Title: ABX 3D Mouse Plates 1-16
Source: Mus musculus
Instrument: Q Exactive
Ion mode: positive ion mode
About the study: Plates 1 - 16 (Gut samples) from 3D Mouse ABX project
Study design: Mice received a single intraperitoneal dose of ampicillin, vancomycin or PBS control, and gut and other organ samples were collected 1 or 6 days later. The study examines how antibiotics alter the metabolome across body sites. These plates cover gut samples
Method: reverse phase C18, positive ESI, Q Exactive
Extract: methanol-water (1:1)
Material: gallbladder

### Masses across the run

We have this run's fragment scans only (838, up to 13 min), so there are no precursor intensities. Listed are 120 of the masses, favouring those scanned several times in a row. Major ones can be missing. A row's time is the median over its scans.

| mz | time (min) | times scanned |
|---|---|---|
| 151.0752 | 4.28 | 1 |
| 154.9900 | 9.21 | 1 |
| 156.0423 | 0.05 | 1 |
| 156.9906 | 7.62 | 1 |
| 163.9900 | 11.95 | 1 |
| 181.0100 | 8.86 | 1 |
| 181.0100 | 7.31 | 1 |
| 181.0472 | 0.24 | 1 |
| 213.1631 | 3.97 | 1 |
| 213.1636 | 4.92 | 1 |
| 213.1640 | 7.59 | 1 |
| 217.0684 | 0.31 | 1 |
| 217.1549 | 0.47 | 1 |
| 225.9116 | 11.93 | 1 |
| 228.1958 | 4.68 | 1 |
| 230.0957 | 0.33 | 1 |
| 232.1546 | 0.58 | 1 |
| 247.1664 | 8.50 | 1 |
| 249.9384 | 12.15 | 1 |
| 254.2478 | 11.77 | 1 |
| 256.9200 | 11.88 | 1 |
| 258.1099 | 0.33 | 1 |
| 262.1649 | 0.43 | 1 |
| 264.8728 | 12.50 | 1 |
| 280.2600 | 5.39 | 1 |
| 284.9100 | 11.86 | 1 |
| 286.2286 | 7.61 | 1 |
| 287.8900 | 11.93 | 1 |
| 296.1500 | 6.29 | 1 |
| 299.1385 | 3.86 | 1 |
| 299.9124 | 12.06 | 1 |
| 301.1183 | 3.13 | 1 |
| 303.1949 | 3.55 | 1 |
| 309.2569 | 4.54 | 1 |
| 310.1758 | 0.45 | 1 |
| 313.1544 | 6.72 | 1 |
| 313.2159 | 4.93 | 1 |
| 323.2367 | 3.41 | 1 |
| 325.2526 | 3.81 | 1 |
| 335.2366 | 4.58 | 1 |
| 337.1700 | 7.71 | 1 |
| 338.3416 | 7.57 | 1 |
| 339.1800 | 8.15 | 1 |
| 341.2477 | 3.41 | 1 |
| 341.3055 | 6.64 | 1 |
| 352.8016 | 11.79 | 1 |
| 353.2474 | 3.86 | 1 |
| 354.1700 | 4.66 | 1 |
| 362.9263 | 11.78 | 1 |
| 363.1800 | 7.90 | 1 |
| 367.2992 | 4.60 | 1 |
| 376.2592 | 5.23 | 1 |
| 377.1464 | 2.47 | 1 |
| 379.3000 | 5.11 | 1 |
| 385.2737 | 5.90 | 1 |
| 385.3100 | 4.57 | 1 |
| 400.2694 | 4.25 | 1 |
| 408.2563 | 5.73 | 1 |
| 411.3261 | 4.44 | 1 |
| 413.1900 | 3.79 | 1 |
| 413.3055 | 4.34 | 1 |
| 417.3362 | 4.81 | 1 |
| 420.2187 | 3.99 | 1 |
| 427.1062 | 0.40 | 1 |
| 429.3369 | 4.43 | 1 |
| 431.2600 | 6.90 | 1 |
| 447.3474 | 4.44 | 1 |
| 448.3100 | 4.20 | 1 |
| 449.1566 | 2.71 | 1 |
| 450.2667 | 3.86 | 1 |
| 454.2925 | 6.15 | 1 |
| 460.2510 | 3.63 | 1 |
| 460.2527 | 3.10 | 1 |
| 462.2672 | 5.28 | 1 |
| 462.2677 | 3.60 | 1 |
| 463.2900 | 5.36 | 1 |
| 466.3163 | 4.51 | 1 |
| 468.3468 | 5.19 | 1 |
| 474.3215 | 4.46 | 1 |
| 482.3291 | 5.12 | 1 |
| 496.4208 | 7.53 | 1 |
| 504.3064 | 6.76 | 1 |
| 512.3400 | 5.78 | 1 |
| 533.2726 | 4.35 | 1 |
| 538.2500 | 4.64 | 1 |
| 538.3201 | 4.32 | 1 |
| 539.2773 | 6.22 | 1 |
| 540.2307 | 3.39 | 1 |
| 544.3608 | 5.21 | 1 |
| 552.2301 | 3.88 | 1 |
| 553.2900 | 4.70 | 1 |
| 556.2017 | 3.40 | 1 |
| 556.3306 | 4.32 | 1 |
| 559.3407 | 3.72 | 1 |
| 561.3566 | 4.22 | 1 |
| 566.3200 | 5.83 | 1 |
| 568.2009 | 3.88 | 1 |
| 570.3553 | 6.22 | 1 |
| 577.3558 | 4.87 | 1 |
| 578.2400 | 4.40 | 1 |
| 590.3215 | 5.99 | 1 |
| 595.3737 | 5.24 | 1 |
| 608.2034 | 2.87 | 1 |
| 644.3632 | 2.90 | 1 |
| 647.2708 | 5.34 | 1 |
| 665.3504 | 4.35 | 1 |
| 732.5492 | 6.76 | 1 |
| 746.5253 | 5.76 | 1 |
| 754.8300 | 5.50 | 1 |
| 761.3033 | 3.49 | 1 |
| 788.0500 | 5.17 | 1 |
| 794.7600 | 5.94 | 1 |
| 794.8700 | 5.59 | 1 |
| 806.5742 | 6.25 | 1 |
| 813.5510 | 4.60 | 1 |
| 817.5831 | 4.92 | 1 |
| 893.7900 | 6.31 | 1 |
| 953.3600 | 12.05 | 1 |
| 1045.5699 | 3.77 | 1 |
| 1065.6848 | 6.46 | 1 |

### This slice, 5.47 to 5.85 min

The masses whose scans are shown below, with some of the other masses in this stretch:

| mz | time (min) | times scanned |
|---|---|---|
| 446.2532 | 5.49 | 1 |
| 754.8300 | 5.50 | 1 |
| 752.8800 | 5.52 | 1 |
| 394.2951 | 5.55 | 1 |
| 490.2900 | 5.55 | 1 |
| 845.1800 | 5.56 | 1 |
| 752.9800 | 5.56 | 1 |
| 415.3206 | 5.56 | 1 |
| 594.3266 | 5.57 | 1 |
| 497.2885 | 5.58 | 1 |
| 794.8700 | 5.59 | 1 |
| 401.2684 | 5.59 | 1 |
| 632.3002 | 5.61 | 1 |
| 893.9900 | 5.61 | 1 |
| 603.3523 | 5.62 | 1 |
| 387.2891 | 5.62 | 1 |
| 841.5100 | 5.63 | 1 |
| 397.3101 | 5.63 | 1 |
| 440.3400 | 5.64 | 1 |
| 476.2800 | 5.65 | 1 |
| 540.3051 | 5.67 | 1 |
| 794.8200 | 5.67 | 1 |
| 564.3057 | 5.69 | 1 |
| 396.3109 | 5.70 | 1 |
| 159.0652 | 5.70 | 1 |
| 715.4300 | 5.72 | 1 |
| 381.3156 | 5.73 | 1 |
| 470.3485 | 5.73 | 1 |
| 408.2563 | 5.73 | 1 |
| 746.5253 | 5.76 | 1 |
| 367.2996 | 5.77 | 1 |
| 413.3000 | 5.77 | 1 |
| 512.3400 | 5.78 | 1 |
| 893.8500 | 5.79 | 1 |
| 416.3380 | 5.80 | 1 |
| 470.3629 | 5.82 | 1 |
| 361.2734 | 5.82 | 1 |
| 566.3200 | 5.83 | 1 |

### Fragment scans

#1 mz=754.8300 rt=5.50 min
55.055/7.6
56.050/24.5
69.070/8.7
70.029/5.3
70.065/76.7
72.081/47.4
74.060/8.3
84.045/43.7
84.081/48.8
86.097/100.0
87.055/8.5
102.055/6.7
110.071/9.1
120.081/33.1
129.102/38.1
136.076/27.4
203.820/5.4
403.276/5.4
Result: Low-mass fragments fit 86.097 C5H12N+, 84.081 C5H10N+, 84.045 C4H6NO+, 72.081 C4H10N+, 70.065 C4H8N+. Commonly read as 86.097 (leucine or isoleucine immonium), 84.081 (lysine or pipecolate immonium), 84.045 (glutamate or glutamine fragment), though other structures fit.

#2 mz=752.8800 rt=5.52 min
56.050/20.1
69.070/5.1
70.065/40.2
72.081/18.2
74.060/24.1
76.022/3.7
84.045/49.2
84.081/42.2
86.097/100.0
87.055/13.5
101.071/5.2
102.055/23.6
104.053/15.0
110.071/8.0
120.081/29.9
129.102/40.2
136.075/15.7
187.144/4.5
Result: Low-mass fragments fit 129.102 C6H13N2O+, 86.097 C5H12N+, 84.081 C5H10N+, 84.045 C4H6NO+, 70.065 C4H8N+. Commonly read as 86.097 (leucine or isoleucine immonium), 84.081 (lysine or pipecolate immonium), 84.045 (glutamate or glutamine fragment), though other structures fit.

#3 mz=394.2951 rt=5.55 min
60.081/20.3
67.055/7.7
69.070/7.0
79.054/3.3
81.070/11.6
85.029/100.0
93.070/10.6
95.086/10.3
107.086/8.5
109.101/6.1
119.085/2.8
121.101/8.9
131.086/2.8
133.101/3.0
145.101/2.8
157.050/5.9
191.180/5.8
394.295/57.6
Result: Composition C23H40NO4+; not identified further. Class: Fatty Acyls.

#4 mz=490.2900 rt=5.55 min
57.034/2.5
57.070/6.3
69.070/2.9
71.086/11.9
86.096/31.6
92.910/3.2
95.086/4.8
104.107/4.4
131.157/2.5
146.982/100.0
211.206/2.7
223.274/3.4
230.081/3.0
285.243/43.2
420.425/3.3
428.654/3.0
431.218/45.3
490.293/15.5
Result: Precursor loses C3H9N to 431.218. A weak lead: LPC 14:0, C22H46NO7P, [M+Na]+.

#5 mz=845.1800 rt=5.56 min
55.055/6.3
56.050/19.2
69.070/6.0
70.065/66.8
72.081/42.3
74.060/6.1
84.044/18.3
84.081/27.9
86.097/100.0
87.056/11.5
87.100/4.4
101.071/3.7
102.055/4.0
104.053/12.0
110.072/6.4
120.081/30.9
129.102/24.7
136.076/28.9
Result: Low-mass fragments fit 136.076 C8H10NO+, 120.081 C8H10N+, 86.097 C5H12N+, 72.081 C4H10N+, 70.065 C4H8N+. Commonly read as 136.076 (tyrosine immonium), 120.081 (phenylalanine immonium), 86.097 (leucine or isoleucine immonium), though other structures fit.

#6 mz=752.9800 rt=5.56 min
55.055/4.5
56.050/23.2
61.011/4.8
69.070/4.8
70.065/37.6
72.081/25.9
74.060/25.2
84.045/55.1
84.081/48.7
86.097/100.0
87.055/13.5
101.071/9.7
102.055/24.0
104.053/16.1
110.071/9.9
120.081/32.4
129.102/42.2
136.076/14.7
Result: Low-mass fragments fit 129.102 C6H13N2O+, 86.097 C5H12N+, 84.081 C5H10N+, 84.045 C4H6NO+, 70.065 C4H8N+. Commonly read as 86.097 (leucine or isoleucine immonium), 84.081 (lysine or pipecolate immonium), 84.045 (glutamate or glutamine fragment), though other structures fit.

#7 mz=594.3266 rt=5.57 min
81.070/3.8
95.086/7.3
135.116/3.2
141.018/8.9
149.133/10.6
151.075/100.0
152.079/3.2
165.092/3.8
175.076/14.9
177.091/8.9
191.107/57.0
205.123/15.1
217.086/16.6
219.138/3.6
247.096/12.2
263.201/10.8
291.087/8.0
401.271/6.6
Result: Ion C31H48NO10+, likely [M+NH4]+ of C31H44O10; structure open.

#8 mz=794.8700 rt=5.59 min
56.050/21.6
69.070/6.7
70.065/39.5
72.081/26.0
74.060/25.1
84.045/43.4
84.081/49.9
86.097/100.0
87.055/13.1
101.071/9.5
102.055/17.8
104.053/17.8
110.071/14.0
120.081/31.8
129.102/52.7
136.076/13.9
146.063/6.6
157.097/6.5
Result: Low-mass fragments fit 129.102 C6H13N2O+, 86.097 C5H12N+, 84.081 C5H10N+, 84.045 C4H6NO+, 70.065 C4H8N+. Commonly read as 86.097 (leucine or isoleucine immonium), 84.081 (lysine or pipecolate immonium), 84.045 (glutamate or glutamine fragment), though other structures fit.

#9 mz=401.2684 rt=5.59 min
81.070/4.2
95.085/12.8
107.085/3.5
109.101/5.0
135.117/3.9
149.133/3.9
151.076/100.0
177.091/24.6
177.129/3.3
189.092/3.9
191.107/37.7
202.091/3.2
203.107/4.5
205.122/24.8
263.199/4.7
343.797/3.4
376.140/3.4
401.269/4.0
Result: Tentatively 11'-carboxy-gamma-tocotrienol, CC(=CCCC1(C)CCc2cc(O)c(C)c(C)c2O1)CCC=C(C)CCC(=O)O or a related isomer (C25H36O4, [M+H]+). Class: Prenol lipids.
Structure candidates for C25H36O4 [M+H]+, most likely first: 11'-carboxy-gamma-tocotrienol, CC(=CCCC1(C)CCc2cc(O)c(C)c(C)c2O1)CCC=C(C)CCC(=O)O, p=0.34; not listed, p=0.66

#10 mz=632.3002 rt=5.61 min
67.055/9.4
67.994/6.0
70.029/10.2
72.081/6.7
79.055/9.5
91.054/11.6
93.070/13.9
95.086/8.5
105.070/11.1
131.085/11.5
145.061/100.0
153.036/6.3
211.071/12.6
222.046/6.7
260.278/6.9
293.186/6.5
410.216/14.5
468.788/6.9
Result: Low-mass fragments fit 145.061 C5H9N2O3+, 131.085 C10H11+, 105.070 C8H9+, 93.070 C7H9+, 91.054 C7H7+.

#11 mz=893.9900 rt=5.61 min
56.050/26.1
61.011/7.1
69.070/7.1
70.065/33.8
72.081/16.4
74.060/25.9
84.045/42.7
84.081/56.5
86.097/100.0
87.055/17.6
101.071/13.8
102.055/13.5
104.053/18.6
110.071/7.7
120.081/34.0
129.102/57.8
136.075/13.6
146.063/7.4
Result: Low-mass fragments fit 129.102 C6H13N2O+, 120.081 C8H10N+, 86.097 C5H12N+, 84.081 C5H10N+, 84.045 C4H6NO+. Commonly read as 120.081 (phenylalanine immonium), 86.097 (leucine or isoleucine immonium), 84.081 (lysine or pipecolate immonium), though other structures fit.

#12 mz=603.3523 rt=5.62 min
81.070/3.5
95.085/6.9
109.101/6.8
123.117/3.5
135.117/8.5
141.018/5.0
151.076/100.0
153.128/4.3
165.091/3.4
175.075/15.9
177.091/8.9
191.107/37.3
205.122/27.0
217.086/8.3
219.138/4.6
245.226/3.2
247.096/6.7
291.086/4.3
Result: Composition C34H51O9+; not identified further.

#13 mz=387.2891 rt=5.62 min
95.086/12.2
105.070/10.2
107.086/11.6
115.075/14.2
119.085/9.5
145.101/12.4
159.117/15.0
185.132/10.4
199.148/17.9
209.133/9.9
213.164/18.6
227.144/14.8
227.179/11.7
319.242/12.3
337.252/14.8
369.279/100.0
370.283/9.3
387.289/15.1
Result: Precursor loses H2O to 369.279. Likely COC(=O)CCC(C)C1CCC2C3C(O)C(O)C4CC(O)CCC4(C)C3CCC12C or a close isomer (C25H42O5, [M+H-2H2O]+).
Structure candidates, most likely first: COC(=O)CCC(C)C1CCC2C3C(O)C(O)C4CC(O)CCC4(C)C3CCC12C as [M+H-2H2O]+, p=0.22; COC(=O)CCC(C)C1CCC2C3C(O)CC4(O)CC(O)CCC4(C)C3CCC12C as [M+H-2H2O]+, p=0.08; COC(=O)CCC(C)C1CCC2C3CC(=O)C4CC(O)CCC4(C)C3CCC12C as [M+H-H2O]+, p=0.04; not listed, p=0.66

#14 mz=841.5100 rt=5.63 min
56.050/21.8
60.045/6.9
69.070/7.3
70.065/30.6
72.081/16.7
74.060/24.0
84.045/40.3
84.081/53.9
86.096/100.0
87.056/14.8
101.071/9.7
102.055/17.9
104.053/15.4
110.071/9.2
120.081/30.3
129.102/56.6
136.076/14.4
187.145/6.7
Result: Low-mass fragments fit 129.102 C6H13N2O+, 86.096 C5H12N+, 84.081 C5H10N+, 84.045 C4H6NO+, 70.065 C4H8N+. Commonly read as 86.096 (leucine or isoleucine immonium), 84.081 (lysine or pipecolate immonium), 84.045 (glutamate or glutamine fragment), though other structures fit.

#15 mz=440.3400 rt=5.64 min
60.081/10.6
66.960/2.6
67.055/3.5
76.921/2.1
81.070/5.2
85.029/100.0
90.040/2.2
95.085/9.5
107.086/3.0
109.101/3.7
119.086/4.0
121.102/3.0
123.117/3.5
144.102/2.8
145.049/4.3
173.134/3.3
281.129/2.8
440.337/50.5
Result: Low-mass fragments fit 95.085 C7H11+, 85.029 C4H5O2+, 81.070 C6H9+, 60.081 C3H10N+. Commonly read as 85.029 (the acylcarnitine marker), though other structures fit.

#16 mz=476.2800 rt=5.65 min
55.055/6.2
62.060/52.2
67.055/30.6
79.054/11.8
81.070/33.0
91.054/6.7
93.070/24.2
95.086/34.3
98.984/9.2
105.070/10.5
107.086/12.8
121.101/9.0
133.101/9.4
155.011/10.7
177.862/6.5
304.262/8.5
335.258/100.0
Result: Low-mass fragments fit 95.086 C7H11+, 93.070 C7H9+, 81.070 C6H9+, 67.055 C5H7+, 62.060 C2H8NO+. Candidate ion formulas, none certain: C30H38NO4+, score 0.83. If right, neutral C30H37NO4, [M+H]+.

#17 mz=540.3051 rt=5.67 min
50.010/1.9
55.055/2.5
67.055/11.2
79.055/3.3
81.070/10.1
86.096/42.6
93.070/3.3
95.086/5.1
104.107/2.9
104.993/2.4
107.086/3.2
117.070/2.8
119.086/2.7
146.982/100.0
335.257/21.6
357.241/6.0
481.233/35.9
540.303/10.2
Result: Precursor loses C3H9N to 481.233. A weak lead: LPC 18:3, C26H48NO7P, [M+Na]+.

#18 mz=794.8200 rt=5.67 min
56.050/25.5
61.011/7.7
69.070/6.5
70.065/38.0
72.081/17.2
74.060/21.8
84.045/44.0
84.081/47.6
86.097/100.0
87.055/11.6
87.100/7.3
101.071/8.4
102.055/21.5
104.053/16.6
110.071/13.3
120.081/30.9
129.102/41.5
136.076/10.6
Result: Low-mass fragments fit 129.102 C6H13N2O+, 86.097 C5H12N+, 84.081 C5H10N+, 84.045 C4H6NO+, 70.065 C4H8N+. Commonly read as 86.097 (leucine or isoleucine immonium), 84.081 (lysine or pipecolate immonium), 84.045 (glutamate or glutamine fragment), though other structures fit.

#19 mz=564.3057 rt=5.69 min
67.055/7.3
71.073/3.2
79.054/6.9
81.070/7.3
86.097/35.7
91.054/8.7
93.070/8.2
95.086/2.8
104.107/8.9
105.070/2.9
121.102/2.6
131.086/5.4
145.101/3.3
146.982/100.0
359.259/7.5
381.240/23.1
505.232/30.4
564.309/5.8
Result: Precursor loses C3H9N to 505.232. Probably LPC 20:5, C28H48NO7P, as [M+Na]+.

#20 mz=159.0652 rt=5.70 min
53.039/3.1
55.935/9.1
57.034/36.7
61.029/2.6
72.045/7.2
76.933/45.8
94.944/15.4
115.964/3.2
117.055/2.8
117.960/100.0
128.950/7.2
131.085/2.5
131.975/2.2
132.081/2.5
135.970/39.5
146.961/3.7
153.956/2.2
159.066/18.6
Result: Ion C7H11O4+, likely [M+H]+ of C7H10O4; structure open. Some main peaks are unassigned, so the spectrum may be mixed.

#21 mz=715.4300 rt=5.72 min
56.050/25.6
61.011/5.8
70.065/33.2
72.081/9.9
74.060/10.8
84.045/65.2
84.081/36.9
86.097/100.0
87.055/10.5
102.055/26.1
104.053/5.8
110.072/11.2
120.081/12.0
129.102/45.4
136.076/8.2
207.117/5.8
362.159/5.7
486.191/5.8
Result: Low-mass fragments fit 129.102 C6H13N2O+, 86.097 C5H12N+, 84.081 C5H10N+, 84.045 C4H6NO+, 70.065 C4H8N+. Commonly read as 86.097 (leucine or isoleucine immonium), 84.081 (lysine or pipecolate immonium), 84.045 (glutamate or glutamine fragment), though other structures fit.

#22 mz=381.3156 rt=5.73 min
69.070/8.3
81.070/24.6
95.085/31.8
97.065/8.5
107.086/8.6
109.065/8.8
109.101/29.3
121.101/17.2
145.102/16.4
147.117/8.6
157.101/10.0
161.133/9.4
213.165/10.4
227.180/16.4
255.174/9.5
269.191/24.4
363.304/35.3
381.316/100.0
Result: Composition C27H41O+; not identified further. Class: Steroids and steroid derivatives.

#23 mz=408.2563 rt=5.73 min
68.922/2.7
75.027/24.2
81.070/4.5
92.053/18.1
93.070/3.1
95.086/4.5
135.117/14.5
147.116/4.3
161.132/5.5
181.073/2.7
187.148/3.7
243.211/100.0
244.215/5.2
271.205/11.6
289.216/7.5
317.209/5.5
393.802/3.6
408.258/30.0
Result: Ion formula probably C23H38NO3S+.
Structure candidates for C23H37NO3S [M+H]+, most likely first: CSCCNC(=O)C1CC23CCC4C(C)(C(=O)O)CCCC4(C)C2CCC1C3 (in silico), p=0.11; not listed, p=0.89

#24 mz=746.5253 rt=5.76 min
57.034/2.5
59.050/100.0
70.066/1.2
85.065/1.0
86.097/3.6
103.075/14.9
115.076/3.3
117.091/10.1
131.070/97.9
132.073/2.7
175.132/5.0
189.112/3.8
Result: Ion formula probably C36H76NO14+.

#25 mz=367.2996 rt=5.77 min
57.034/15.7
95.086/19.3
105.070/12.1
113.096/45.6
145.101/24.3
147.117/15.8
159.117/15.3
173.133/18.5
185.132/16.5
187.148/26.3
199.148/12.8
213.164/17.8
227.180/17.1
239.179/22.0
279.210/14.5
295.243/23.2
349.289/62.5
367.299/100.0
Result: Composition C26H39O+; not identified further. Class: Steroids and steroid derivatives.
Structure candidates for C26H42O3 [M+H-2H2O]+, most likely first: CCC(=O)CCC(C)C1CCC2C3C=CC4CC(O)CCC4(C)C3CC(O)C12C (in silico), p=0.10; not listed, p=0.90

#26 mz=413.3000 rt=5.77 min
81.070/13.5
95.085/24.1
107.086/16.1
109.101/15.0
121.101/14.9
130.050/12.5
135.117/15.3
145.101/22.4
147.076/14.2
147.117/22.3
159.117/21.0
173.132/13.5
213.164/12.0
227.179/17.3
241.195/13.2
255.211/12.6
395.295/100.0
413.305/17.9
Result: Low-mass fragments fit 159.117 C12H15+, 147.117 C11H15+, 145.101 C11H13+, 107.086 C8H11+, 95.085 C7H11+.

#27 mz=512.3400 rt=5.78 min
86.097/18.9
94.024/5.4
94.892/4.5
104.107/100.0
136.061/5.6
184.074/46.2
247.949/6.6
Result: Low-mass fragments fit 104.107 C5H14NO+, 86.097 C5H12N+. Commonly read as 104.107 (choline), though other structures fit.

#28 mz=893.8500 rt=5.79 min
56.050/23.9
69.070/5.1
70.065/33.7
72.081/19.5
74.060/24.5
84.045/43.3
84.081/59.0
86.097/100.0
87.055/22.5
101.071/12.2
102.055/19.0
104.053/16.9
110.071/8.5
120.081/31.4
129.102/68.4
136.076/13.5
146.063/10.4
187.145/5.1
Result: Low-mass fragments fit 129.102 C6H13N2O+, 86.097 C5H12N+, 84.081 C5H10N+, 84.045 C4H6NO+, 70.065 C4H8N+. Commonly read as 86.097 (leucine or isoleucine immonium), 84.081 (lysine or pipecolate immonium), 84.045 (glutamate or glutamine fragment), though other structures fit.

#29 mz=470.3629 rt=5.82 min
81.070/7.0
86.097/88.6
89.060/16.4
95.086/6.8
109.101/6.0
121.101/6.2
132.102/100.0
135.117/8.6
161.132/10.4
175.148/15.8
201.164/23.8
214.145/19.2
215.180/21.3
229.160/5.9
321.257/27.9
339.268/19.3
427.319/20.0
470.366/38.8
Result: Composition C30H48NO3+; not identified further.

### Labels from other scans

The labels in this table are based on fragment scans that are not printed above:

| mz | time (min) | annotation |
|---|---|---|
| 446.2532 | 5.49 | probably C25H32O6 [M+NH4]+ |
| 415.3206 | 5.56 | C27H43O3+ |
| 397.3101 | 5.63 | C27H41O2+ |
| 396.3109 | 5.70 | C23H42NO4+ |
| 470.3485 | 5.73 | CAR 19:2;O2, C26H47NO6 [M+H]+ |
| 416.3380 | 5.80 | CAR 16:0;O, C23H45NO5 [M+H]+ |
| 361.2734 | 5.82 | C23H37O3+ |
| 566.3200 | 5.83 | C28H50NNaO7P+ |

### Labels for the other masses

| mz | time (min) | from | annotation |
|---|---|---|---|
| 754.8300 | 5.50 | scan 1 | no label |
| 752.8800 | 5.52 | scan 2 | no label |
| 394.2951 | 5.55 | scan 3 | C23H40NO4+ |
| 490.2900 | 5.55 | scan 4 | tentatively LPC 14:0, C22H46NO7P [M+Na]+ |
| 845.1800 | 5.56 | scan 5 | no label |
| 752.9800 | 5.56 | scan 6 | no label |
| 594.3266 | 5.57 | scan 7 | probably C31H44O10 [M+NH4]+ |
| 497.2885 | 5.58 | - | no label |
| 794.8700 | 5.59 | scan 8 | no label |
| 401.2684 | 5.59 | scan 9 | tentatively 11'-carboxy-gamma-tocotrienol or an isomer, C25H36O4 [M+H]+ |
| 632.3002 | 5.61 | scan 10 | no label |
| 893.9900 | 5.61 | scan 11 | no label |
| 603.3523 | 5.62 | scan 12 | C34H51O9+ |
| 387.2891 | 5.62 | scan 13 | likely COC(=O)CCC(C)C1CCC2C3C(O)C(O)C4CC(O)CCC4(C)C3CCC12C or an isomer, C25H42O5 [M+H-2H2O]+ |
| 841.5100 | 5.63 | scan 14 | no label |
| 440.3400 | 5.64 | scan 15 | no label |
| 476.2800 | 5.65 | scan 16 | no label |
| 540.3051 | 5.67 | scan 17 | tentatively LPC 18:3, C26H48NO7P [M+Na]+ |
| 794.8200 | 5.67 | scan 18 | no label |
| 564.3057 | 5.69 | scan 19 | likely LPC 20:5, C28H48NO7P [M+Na]+ |
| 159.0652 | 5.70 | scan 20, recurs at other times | probably C7H10O4 [M+H]+ (the spectrum may be mixed) (perhaps background, or a peak's tail) |
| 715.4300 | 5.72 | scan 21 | no label |
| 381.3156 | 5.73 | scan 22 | C27H41O+ |
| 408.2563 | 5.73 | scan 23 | tentatively C23H38NO3S+ |
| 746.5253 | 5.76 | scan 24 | tentatively C36H76NO14+ |
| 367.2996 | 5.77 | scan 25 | C26H39O+ |
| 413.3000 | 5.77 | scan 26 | no label |
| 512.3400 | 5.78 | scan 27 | no label |
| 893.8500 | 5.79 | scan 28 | no label |
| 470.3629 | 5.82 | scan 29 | C30H48NO3+ |